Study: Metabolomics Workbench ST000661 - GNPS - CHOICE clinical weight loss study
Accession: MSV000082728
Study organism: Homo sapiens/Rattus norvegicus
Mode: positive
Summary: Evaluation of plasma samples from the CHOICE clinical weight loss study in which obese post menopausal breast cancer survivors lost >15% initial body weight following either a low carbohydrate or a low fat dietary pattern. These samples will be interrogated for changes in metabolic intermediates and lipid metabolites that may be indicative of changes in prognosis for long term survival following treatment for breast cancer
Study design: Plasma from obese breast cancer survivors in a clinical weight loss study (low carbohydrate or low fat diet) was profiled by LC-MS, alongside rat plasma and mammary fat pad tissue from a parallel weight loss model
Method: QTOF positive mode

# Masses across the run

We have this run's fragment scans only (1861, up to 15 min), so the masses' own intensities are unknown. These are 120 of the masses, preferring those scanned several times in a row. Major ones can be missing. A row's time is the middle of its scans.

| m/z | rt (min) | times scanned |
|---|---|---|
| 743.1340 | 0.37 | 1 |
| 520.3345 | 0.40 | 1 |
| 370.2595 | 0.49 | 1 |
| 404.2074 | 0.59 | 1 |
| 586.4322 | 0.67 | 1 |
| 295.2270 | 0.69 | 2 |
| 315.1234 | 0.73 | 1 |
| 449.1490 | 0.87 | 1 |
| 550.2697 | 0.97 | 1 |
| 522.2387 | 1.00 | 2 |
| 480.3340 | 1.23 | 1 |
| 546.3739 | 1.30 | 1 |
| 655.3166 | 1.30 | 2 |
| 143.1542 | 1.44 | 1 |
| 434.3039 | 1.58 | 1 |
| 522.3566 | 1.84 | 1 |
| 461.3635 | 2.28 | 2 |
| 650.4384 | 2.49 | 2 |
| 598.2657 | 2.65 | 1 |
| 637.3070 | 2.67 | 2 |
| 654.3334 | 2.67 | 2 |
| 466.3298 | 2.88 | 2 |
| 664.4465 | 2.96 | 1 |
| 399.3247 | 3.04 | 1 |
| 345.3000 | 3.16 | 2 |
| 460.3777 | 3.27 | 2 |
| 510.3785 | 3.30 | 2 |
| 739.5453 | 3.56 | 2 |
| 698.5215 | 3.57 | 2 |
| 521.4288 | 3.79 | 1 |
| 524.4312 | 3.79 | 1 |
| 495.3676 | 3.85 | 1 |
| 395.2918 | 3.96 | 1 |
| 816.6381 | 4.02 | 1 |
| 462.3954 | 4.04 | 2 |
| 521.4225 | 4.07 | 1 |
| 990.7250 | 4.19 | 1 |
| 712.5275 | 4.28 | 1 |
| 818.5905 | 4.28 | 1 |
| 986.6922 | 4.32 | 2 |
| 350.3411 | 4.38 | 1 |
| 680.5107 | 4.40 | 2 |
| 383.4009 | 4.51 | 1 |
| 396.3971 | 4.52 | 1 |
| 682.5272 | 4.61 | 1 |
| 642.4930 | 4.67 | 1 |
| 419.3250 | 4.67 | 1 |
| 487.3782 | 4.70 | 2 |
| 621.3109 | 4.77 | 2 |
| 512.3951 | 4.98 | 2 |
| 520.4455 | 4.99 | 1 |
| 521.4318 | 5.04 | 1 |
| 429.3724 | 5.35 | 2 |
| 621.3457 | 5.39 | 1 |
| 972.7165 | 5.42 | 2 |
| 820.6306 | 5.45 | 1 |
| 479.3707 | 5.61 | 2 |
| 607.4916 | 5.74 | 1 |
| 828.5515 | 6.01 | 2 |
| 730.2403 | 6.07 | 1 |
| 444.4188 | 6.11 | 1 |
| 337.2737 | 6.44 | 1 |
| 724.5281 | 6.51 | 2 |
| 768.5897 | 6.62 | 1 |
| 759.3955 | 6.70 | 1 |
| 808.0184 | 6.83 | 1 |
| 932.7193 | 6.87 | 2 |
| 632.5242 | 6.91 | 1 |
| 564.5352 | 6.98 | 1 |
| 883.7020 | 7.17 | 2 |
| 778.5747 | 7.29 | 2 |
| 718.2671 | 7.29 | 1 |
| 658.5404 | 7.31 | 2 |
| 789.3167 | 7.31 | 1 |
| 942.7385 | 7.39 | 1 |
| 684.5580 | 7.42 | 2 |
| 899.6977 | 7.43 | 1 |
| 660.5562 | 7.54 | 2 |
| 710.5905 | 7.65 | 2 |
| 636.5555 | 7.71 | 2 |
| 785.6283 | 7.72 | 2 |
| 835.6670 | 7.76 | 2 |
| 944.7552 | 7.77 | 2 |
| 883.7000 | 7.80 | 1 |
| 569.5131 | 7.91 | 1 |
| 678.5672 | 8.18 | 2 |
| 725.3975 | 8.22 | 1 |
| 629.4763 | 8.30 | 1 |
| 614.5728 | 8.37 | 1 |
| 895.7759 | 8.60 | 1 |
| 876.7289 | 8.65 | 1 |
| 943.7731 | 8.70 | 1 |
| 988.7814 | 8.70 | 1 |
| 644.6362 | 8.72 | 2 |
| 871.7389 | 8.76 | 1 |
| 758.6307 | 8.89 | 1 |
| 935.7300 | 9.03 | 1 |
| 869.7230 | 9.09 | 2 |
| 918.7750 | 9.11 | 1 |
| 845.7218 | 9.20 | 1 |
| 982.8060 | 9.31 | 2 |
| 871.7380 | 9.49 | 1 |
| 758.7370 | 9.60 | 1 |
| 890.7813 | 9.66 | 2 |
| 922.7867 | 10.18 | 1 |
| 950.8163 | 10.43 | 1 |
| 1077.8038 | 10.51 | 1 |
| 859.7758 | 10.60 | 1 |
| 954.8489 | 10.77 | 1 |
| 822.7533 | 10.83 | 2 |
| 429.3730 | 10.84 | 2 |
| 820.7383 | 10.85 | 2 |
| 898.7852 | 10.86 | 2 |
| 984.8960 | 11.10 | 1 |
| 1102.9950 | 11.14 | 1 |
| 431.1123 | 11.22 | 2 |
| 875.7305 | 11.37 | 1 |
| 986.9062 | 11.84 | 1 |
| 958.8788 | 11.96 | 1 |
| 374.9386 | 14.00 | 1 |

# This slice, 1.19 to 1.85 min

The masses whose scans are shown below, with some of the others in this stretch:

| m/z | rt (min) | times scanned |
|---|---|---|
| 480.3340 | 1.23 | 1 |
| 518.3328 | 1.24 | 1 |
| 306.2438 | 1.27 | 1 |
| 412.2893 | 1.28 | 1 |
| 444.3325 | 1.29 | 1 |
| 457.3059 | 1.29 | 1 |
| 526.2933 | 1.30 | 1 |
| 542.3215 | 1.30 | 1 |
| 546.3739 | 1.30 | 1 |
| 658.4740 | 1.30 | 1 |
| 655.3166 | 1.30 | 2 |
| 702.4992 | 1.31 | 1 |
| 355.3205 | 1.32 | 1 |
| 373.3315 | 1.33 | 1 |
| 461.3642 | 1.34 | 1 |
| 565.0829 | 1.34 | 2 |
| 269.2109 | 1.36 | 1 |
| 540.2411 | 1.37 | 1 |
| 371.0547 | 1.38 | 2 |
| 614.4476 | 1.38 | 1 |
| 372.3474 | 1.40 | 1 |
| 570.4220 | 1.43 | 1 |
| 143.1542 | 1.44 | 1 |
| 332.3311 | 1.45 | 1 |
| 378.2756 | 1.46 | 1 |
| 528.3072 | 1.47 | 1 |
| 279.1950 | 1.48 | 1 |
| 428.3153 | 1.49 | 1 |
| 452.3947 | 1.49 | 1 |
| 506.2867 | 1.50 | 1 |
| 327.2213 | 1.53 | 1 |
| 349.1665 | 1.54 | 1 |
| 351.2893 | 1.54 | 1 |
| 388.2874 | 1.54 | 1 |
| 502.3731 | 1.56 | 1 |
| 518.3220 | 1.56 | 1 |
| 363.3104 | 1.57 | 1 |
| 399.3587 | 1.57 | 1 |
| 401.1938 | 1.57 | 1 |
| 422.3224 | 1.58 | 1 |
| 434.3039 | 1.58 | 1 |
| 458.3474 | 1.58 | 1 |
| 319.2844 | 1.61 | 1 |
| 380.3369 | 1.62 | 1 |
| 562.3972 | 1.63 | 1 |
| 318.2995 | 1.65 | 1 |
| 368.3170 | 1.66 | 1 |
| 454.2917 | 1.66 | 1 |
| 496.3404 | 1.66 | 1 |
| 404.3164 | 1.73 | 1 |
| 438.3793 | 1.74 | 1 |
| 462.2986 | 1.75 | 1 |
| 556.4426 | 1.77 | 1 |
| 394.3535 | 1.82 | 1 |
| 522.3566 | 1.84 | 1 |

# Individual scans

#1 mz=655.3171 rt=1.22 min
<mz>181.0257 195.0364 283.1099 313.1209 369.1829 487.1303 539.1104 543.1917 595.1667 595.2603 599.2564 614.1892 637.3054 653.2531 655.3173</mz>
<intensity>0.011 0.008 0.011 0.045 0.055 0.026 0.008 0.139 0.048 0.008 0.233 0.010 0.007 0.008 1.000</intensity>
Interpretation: Mass differences fit C4H8 to 599.2564. Candidate ion formulas, none certain: C34H47N4O7S+ 0.09. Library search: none.

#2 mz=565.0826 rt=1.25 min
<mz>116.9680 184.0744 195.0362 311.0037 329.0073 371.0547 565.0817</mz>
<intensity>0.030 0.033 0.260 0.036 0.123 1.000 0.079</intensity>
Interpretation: Candidate ion formulas, none certain: C16H27N2O16P2+ 0.13; C27H22N2O8PS+ 0.11. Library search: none.

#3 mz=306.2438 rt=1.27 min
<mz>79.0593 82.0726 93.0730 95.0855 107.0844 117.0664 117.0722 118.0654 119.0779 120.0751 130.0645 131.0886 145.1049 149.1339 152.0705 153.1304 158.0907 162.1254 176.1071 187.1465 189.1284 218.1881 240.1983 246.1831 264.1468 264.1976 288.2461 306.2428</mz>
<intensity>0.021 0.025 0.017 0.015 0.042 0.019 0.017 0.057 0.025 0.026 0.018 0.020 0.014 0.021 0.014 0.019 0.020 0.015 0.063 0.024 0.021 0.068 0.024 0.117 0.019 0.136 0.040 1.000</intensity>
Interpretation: Composition C19H32NO2+; not identified further.

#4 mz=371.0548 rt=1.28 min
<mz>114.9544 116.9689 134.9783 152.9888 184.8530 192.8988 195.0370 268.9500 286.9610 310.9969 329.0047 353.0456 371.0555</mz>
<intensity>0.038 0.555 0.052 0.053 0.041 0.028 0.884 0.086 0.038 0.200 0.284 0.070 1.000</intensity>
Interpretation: Reads as metal adduct ion.

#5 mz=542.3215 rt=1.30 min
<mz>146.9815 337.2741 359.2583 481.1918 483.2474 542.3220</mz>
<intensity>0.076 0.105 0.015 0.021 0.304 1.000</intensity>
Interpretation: C26H50NNaO7P+; most likely C26H50NO7P as [M+Na]+. No structure assigned. Class: Glycerophospholipids.
Fragment ions: 146.9815 C2H5NaO4P+ | 337.2741 C21H37O3+ | 483.2474 C23H41NaO7P+ | 542.3220 precursor

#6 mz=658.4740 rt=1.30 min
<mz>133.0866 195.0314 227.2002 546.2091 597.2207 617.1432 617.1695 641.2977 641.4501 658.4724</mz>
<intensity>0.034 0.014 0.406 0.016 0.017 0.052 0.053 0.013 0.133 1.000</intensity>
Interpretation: Likely CCCCCCCCCCCC(=O)OCCOCCOCCOCCOCCOCCOCCOCCOCCOCCO or a close isomer (C32H64O12, [M+NH4]+). Class: Fatty Acyls.
Fragment ions: 133.0866 C6H13O3+ | 227.2002 C14H27O2+ | 641.4501 C32H65O12+ | 658.4724 precursor

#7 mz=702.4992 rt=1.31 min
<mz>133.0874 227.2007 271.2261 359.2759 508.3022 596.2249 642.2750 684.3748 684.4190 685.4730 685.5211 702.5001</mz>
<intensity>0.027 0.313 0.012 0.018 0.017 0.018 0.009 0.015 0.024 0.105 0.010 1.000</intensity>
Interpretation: Best ion formula, uncertain: C34H72NO13+. The call may need more than this one scan.
Fragment ions: 227.2007 C14H27O2+ | 359.2759 C27H35+ | 685.4730 C34H69O13+ | 702.5001 precursor
Candidates for C34H68O13 [M+NH4]+, with the chance of each: CCCCCCCCCCCC(=O)OCCOCCOCCOCCOCCOCCOCCOCCOCCOCCOCCO (39%) | something else (61%)

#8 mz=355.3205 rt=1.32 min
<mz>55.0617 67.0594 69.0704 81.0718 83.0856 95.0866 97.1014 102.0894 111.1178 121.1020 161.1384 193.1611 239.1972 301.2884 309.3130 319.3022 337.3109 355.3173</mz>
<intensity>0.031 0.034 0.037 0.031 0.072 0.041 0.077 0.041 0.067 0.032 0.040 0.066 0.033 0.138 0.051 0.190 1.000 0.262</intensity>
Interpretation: Composition C22H43O3+; not identified further.
Fragment ions: 83.0856 C6H11+ | 95.0866 C7H11+ | 97.1014 C7H13+ | 111.1178 C8H15+ | 301.2884 C22H37+ | 337.3109 C22H41O2+ | 355.3173 precursor

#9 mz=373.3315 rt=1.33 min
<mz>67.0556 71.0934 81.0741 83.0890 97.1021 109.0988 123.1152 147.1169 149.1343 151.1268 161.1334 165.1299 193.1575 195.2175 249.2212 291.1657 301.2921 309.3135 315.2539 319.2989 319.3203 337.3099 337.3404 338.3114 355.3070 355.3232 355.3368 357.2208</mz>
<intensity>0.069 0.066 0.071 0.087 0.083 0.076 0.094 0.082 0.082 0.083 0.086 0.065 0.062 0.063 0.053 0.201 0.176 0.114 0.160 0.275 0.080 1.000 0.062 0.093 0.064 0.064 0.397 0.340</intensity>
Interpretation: C22H45O4+; most likely C22H44O4 as [M+H]+. No structure assigned.
Fragment ions: 97.1021 C7H13+ | 147.1169 C11H15+ | 161.1334 C12H17+ | 315.2539 C18H35O4+ | 319.2989 C22H39O+ | 337.3099 C22H41O2+ | 355.3232 C22H43O3+
Candidates for C22H44O4 [M+H]+, with the chance of each: 11,14-dihydroxydocosanoic acid, CCCCCCCCC(O)CCC(O)CCCCCCCCCC(=O)O (27%) | 10,13-dihydroxydocosanoic acid, CCCCCCCCCC(O)CCC(O)CCCCCCCCC(=O)O (15%) | 12,15-dihydroxydocosanoic acid, CCCCCCCC(O)CCC(O)CCCCCCCCCCC(=O)O (9%) | 13,14-dihydroxy-docosanoic acid, CCCCCCCCC(O)C(O)CCCCCCCCCCCC(=O)O (5%) | something else (44%)

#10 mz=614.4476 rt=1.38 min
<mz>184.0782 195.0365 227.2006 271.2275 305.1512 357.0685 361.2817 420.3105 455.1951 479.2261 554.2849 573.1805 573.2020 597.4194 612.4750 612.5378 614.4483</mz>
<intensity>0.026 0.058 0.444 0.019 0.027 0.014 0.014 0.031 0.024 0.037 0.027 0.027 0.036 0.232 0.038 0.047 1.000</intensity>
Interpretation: Tentatively CCCCCCCCCCCC(=O)OCCOCCOCCOCCOCCOCCOCCOCCOCCO or a related isomer (C30H60O11, [M+NH4]+).
Fragment ions: 227.2006 C14H27O2+ | 271.2275 C16H31O3+ | 597.4194 C30H61O11+ | 614.4483 precursor

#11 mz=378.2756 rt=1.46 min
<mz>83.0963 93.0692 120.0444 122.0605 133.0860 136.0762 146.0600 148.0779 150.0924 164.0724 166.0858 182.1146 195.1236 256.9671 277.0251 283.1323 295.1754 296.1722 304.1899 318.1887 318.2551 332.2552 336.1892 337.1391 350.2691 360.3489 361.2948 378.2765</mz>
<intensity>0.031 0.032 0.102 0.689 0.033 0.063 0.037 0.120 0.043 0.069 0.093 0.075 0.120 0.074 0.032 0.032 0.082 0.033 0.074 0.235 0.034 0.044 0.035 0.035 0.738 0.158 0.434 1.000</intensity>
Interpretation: Fragments with one fitting formula: 150.0924 C9H12NO+, 136.0762 C8H10NO+, 122.0605 C7H8NO+. No confident formula. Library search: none.

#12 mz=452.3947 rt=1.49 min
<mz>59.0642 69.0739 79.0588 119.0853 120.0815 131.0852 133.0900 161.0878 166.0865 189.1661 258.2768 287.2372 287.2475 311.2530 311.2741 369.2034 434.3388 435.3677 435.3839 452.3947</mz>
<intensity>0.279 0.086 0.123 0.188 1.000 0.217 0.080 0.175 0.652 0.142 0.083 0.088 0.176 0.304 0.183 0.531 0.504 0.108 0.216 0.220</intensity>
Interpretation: Mass differences fit NH3 to 435.3677. Fragments with one fitting formula: 131.0852 C10H11+, 120.0815 C8H10N+, 119.0853 C9H11+. Possible markers: 120.0815 (phenylalanine immonium). No confident formula. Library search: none.

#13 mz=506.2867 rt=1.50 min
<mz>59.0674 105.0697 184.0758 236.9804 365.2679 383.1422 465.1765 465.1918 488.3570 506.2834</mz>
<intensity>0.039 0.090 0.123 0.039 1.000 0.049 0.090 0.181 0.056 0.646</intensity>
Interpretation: Mass differences fit C2H8NO4P to 365.2679. Fragments with one fitting formula: 105.0697 C8H9+. No confident formula. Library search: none.

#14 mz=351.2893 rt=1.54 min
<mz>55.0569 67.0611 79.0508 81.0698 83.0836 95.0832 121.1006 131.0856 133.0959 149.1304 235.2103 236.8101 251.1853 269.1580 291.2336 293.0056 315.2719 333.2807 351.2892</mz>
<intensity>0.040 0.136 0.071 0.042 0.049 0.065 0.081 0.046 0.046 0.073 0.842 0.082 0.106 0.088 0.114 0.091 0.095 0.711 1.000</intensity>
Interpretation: Composition C22H39O3+; not identified further. This scan alone may not settle the call.

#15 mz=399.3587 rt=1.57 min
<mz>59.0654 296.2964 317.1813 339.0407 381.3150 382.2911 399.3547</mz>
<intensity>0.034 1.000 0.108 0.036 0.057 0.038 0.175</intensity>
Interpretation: Likely pendecamaine, CCCCCCCCCCCCCCCC(=O)NCCC[N+](C)(C)CC(=O)[O-] or a close isomer (C23H46N2O3, [M+H]+). Class: Carboxylic acids and derivatives.
Fragment ions: 296.2964 C19H38NO+ | 399.3547 precursor

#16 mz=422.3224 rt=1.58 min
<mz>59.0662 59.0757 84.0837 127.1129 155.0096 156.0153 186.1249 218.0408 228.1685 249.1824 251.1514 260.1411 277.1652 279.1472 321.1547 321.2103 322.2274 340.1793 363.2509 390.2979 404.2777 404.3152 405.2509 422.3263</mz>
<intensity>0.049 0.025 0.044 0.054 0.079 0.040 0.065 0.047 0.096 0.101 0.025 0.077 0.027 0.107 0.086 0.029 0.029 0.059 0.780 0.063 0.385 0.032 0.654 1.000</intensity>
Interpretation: Best ion formula, uncertain: C23H45NNaO4+. This scan alone may not settle the call.

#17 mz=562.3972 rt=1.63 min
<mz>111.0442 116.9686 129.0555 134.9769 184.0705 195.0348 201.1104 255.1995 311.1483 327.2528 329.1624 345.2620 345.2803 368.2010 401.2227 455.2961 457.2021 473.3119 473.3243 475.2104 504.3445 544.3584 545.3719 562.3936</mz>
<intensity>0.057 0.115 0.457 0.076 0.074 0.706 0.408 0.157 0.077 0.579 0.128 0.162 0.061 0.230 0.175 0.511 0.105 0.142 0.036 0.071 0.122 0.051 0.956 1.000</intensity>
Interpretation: Mass differences fit NH3 to 545.3719. Fragments with one fitting formula: 129.0555 C6H9O3+. No confident formula. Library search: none.

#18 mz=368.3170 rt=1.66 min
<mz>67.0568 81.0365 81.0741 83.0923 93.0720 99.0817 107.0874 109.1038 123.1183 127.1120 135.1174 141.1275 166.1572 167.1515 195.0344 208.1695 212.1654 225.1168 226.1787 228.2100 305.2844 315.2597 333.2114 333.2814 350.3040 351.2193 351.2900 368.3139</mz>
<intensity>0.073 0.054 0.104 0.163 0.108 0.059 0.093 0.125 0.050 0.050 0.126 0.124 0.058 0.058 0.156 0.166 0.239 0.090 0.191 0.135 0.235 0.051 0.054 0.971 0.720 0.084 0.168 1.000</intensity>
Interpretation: Best ion formula, uncertain: C22H42NO3+.
Fragment ions: 127.1120 C8H15O+ | 135.1174 C10H15+ | 141.1275 C9H17O+ | 208.1695 C13H22NO+ | 212.1654 C12H22NO2+ | 305.2844 C21H37O+ | 350.3040 C22H40NO2+ | 351.2900 C22H39O3+ | 368.3139 precursor

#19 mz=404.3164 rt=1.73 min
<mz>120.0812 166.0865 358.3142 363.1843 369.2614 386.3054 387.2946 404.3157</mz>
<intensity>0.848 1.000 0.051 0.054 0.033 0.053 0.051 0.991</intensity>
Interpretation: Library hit: Phe-C16:0; C25H41NO3; [M+H]+; OC(=O)C(Cc1ccccc1)NC(=O)CCCCCCCCCCCCCCC. Ambiguous: FA 16:0 amide of phenylalanine fits too.
Fragment ions: 120.0812 C8H10N+ | 166.0865 C9H12NO2+ | 404.3157 precursor

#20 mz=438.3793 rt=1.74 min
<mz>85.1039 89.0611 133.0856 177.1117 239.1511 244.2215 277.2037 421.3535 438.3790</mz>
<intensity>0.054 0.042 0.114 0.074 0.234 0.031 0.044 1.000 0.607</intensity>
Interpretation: C23H52NO6+; most likely C23H48O6 as [M+NH4]+. No structure assigned. Class: Organooxygen compounds.
Fragment ions: 421.3535 C23H49O6+ | 438.3790 precursor
Candidates for C23H48O6 [M+NH4]+, with the chance of each: 2-[2-[2-[2-(2-tridecoxyethoxy)ethoxy]ethoxy]ethoxy]ethanol, CCCCCCCCCCCCCOCCOCCOCCOCCOCCO (13%) | CC(C)CCCCCCCCCCOCCOCCOCCOCCOCCO (9%) | CCCCCCCCCCC(C)COCCOCCOCCOCCOCCO (in silico) (3%) | something else (75%)

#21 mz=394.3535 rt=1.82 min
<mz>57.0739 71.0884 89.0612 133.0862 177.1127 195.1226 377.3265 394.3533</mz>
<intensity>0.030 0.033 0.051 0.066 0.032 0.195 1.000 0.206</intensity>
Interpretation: C21H48NO5+; most likely C21H44O5 as [M+NH4]+. No structure assigned. Class: Organooxygen compounds.
Fragment ions: 195.1226 C8H19O5+ | 377.3265 C21H45O5+ | 394.3533 precursor
Candidates for C21H44O5 [M+NH4]+, with the chance of each: 2-[2-[2-(2-tridecoxyethoxy)ethoxy]ethoxy]ethanol, CCCCCCCCCCCCCOCCOCCOCCOCCO (26%) | 2-[2-[2-[2-(11-methyldodecoxy)ethoxy]ethoxy]ethoxy]ethanol, CC(C)CCCCCCCCCCOCCOCCOCCOCCO (3%) | something else (71%)

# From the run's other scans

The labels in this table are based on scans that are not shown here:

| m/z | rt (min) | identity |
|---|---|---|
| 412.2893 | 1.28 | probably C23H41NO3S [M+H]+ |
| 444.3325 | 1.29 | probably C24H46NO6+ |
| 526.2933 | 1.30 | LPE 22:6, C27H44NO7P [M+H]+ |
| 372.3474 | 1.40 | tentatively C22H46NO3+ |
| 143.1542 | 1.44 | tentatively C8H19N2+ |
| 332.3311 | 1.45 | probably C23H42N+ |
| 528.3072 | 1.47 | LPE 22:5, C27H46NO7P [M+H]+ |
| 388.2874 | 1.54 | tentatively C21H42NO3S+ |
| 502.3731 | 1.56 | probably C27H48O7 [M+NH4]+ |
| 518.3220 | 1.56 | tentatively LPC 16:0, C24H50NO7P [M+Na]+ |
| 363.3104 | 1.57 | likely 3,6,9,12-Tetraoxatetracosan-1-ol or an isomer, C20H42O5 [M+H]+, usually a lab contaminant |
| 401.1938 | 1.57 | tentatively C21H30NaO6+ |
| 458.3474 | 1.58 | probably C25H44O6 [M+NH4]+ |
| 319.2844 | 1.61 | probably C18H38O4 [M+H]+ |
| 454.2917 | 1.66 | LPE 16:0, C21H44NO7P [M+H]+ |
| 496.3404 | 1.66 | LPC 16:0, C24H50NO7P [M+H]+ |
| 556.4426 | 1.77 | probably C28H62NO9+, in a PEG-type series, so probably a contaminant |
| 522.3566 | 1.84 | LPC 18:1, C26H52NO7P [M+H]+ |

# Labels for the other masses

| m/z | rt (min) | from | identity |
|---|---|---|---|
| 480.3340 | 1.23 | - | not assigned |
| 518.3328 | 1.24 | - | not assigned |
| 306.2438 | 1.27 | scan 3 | probably C19H32NO2+ |
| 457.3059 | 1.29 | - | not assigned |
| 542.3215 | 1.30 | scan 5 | probably C26H50NO7P [M+Na]+ |
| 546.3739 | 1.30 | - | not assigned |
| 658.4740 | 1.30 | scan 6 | likely CCCCCCCCCCCC(=O)OCCOCCOCCOCCOCCOCCOCCOCCOCCOCCO or an isomer, C32H64O12 [M+NH4]+, usually a lab contaminant |
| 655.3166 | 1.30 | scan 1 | not assigned |
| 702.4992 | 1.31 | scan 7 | tentatively C34H72NO13+ |
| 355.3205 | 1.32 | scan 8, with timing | probably [M+H-H2O]+ of the molecule that gives 373.3315 (C22H44O4) |
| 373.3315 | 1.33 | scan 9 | probably C22H44O4 [M+H]+ |
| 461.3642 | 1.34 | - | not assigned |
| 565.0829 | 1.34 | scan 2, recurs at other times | not assigned (perhaps background, or a peak's tail) |
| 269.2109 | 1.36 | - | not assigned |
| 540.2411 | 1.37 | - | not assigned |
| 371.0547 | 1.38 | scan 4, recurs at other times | probably a metal adduct ion (perhaps background, or a peak's tail) |
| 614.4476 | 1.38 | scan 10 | tentatively CCCCCCCCCCCC(=O)OCCOCCOCCOCCOCCOCCOCCOCCOCCO or an isomer, C30H60O11 [M+NH4]+, usually a lab contaminant |
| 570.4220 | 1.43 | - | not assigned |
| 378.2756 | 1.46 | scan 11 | not assigned |
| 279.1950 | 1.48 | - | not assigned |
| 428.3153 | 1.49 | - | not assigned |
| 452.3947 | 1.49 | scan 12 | not assigned |
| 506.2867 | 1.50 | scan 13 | not assigned |
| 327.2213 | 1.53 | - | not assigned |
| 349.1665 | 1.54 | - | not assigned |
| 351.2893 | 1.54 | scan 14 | probably C22H39O3+ |
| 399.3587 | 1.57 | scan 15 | likely pendecamaine or an isomer, C23H46N2O3 [M+H]+, usually a lab contaminant |
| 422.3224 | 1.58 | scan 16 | tentatively C23H45NNaO4+ |
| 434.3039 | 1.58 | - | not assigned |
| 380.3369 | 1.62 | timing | probably [M+NH4]+ of the molecule that gives 363.3104 (likely 3,6,9,12-Tetraoxatetracosan-1-ol or an isomer), usually a lab contaminant |
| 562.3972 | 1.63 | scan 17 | not assigned |
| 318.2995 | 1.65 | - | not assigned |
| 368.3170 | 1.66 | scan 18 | tentatively C22H42NO3+ |
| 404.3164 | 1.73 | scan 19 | putatively Phe-C16:0 or an isomer, C25H41NO3 [M+H]+ |
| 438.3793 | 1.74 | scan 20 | probably C23H48O6 [M+NH4]+ |
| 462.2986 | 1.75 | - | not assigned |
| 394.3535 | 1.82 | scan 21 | probably C21H44O5 [M+NH4]+ |

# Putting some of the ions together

- At 1.33 min, 2 masses probably come from one molecule, C22H44O4: 373.3315 [M+H]+ and 355.3205 [M+H-H2O]+.
- At 1.57 min, 2 masses probably come from one molecule, likely 3,6,9,12-Tetraoxatetracosan-1-ol or an isomer (C20H42O5), usually a lab contaminant: 363.3104 [M+H]+ and 380.3369 [M+NH4]+.